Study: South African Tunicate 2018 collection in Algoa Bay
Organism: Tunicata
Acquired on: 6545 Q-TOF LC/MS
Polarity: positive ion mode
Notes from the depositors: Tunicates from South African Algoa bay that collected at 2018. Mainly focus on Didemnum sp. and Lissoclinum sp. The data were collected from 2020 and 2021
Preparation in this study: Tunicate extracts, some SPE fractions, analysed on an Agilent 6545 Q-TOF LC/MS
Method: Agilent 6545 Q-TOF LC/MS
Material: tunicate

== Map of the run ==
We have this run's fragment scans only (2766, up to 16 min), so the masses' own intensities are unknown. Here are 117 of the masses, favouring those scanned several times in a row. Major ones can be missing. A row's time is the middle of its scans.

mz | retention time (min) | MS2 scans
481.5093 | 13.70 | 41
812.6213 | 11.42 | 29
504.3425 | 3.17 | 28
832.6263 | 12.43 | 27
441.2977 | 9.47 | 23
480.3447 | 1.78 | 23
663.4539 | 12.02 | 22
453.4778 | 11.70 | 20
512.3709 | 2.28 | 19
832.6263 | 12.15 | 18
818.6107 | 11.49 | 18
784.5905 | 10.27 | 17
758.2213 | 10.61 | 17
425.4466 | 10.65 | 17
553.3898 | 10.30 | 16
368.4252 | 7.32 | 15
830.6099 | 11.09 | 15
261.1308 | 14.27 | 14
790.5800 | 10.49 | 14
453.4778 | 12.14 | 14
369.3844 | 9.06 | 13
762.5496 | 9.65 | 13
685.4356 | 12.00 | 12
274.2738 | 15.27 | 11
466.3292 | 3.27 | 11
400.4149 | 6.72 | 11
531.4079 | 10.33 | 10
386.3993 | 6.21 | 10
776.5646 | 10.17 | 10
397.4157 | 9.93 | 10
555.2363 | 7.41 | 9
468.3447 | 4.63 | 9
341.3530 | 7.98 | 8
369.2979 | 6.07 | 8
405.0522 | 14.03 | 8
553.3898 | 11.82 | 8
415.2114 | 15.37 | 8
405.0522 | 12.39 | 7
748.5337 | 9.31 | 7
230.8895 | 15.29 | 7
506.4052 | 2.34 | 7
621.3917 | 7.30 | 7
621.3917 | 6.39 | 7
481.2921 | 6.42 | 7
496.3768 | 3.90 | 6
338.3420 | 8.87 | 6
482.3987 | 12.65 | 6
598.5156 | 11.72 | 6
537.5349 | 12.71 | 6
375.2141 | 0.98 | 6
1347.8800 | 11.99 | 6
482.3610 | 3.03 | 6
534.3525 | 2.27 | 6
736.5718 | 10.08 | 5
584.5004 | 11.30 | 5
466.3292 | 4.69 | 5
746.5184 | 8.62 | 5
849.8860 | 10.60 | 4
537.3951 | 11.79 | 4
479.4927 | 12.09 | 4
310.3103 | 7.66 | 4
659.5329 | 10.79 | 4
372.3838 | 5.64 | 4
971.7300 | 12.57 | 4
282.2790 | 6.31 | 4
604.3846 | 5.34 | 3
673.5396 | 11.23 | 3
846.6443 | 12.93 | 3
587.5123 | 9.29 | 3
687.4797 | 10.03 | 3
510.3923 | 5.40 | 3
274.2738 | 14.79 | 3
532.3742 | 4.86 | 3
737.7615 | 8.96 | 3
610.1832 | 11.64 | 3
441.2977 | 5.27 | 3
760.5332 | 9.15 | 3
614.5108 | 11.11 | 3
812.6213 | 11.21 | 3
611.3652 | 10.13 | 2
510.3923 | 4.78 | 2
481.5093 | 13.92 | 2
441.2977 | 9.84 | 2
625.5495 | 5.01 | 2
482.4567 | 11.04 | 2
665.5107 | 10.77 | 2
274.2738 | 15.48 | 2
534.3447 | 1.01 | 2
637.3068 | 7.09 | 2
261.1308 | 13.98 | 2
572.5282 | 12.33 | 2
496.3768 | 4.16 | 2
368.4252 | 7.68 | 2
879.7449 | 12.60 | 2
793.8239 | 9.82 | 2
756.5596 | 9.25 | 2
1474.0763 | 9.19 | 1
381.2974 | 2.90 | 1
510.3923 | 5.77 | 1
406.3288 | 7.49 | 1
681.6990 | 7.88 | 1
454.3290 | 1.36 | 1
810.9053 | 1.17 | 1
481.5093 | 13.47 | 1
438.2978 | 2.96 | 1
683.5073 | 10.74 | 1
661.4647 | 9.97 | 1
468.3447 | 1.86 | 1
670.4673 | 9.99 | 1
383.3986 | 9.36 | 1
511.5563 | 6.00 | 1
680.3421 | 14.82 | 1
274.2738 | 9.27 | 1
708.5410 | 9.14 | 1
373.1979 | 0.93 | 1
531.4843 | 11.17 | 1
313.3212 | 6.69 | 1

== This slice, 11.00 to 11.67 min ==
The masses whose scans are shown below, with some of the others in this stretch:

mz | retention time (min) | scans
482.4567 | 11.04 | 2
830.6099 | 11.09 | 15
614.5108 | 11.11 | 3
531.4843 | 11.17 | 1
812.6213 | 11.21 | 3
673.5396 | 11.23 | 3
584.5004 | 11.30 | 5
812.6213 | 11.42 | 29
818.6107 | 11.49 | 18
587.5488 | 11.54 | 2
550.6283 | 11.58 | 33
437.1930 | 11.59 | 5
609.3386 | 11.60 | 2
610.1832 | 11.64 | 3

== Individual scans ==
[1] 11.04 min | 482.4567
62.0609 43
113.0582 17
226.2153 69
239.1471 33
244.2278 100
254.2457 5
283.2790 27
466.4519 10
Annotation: Ion formula probably C30H60NO3+. The call may need more than this one scan. Estimated probability 0.57.
Fragment ions:
  244.2278 = C14H30NO2+
  226.2153 = C14H28NO+
  62.0609 = C2H8NO+

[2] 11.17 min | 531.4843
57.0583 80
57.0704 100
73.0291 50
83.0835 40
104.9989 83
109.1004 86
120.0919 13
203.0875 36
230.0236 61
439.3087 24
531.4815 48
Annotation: Low-mass fragments fit 109.1004 C8H13+, 73.0291 C3H5O2+, 57.0704 C4H9+.

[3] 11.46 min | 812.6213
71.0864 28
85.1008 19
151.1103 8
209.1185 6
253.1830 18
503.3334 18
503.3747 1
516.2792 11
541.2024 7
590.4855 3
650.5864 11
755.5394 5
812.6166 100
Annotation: Ion formula probably C44H87NNaO10+. A better scan would help confirm this. Estimated probability 0.81.
Fragment ions:
  812.6166 = precursor
  516.2792 = C23H43NNaO10+
  253.1830 = C18H23N+•
  85.1008 = C6H13+
  71.0864 = C5H11+

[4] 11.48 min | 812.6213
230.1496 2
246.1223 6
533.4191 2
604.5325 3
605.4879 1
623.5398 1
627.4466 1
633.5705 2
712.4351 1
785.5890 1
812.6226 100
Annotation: Tentatively the lipid HexCer 38:0;O4 (C44H87NO10, [M+Na]+). A better scan would help confirm this. Estimated probability 0.69.
Fragment ions:
  812.6226 = precursor
  627.4466 = C33H64NaO9+ (loss of C11H23NO)
  623.5398 = C42H71O3+
  533.4191 = C31H58NaO5+

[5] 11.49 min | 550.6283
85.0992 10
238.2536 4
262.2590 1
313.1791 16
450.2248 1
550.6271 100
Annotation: Composition C38H80N+; not identified further.

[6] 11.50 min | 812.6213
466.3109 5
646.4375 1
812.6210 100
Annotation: Tentatively the lipid HexCer 38:0;O4 (C44H87NO10, [M+Na]+). A better scan would help confirm this. Estimated probability 0.69.
Fragment ions:
  812.6210 = precursor
  466.3109 = C24H45NNaO6+

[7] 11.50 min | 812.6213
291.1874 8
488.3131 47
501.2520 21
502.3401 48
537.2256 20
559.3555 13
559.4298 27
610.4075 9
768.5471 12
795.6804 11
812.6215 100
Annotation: Ion formula probably C44H87NNaO10+. A better scan would help confirm this.

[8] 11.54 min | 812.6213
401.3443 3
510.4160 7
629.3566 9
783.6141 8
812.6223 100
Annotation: Ion formula probably C44H87NNaO10+. A better scan would help confirm this.

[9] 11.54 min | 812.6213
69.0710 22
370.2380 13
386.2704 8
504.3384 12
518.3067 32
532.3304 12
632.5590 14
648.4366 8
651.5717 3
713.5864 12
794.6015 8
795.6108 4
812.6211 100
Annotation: Tentatively the lipid HexCer 38:0;O4 (C44H87NO10, [M+Na]+). A better scan would help confirm this. Estimated probability 0.68.
Fragment ions:
  812.6211 = precursor
  713.5864 = C40H82NaO8+ (loss of C4H5NO2)
  632.5590 = C38H75NNaO4+ (loss of C6H12O6)
  386.2704 = C24H36NO3+
  370.2380 = C23H32NO3+

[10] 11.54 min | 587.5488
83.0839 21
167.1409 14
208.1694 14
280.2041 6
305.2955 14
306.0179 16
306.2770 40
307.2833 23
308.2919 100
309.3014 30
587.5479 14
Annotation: Ion formula probably C38H71N2O2+.

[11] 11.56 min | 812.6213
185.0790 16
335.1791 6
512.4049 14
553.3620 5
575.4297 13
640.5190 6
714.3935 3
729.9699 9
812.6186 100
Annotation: Ion formula probably C44H87NNaO10+. A better scan would help confirm this.

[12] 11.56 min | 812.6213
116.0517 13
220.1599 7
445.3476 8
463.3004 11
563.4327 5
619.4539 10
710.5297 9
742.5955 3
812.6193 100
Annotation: Ion formula probably C44H87NNaO10+. A better scan would help confirm this.

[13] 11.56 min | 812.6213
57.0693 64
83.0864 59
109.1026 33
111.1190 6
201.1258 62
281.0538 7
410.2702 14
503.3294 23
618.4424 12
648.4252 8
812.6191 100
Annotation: Tentatively the lipid HexCer 38:0;O4 (C44H87NO10, [M+Na]+). A better scan would help confirm this. Estimated probability 0.63.
Fragment ions:
  812.6191 = precursor
  410.2702 = C26H36NO3+
  83.0864 = C6H11+
  57.0693 = C4H9+

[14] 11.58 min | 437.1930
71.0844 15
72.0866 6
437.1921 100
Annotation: Ion formula probably C24H30NaO6+. A better scan would help confirm this.

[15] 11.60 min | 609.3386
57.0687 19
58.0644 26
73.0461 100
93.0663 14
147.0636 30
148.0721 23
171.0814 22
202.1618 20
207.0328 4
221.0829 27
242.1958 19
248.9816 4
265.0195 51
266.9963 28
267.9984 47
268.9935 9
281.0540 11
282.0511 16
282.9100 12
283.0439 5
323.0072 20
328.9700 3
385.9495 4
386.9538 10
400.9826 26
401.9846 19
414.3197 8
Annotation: Ion formula probably C34H50NaO8+. A better scan would help confirm this. Some main peaks are unassigned, so the spectrum may be mixed.

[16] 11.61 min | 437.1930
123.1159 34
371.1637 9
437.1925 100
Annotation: Ion formula probably C24H30NaO6+. A better scan would help confirm this. Estimated probability 0.88.
Fragment ions:
  437.1925 = precursor
  123.1159 = C9H15+

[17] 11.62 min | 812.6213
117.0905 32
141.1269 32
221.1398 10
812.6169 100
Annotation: Tentatively the lipid HexCer 38:0;O4 (C44H87NO10, [M+Na]+). A better scan would help confirm this. Estimated probability 0.68.
Fragment ions:
  812.6169 = precursor
  141.1269 = C9H17O+
  117.0905 = C6H13O2+

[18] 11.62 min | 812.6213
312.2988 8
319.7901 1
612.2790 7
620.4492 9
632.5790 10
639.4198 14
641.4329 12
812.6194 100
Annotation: Ion formula probably C44H87NNaO10+. A better scan would help confirm this.

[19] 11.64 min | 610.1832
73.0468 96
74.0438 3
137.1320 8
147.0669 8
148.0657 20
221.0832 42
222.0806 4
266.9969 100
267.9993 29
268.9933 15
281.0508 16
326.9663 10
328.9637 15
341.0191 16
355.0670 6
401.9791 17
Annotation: Reads as siloxane background ion. Estimated probability 0.95.

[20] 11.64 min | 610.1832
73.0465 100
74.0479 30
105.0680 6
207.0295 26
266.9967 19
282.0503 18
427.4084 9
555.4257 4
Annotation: Reads as siloxane background ion. A better scan would help confirm this. Estimated probability 0.93.

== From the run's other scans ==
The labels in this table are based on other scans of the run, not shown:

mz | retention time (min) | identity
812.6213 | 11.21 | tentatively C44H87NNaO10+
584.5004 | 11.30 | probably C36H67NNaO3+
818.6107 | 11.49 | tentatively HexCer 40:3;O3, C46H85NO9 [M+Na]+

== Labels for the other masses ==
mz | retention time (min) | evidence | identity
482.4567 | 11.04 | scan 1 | tentatively C30H60NO3+
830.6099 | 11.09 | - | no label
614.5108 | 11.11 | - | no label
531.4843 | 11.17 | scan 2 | no label
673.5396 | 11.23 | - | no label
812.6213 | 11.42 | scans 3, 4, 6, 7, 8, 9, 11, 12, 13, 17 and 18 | tentatively HexCer 38:0;O4, C44H87NO10 [M+Na]+
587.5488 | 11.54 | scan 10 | tentatively C38H71N2O2+
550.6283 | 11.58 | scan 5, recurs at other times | probably C38H80N+ (perhaps background, or a peak's tail)
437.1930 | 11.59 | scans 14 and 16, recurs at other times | tentatively C24H30NaO6+ (perhaps background, or a peak's tail)
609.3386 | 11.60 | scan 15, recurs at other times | tentatively C34H50NaO8+ (the spectrum may be mixed) (perhaps background, or a peak's tail)
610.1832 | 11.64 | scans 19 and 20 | probably a siloxane background ion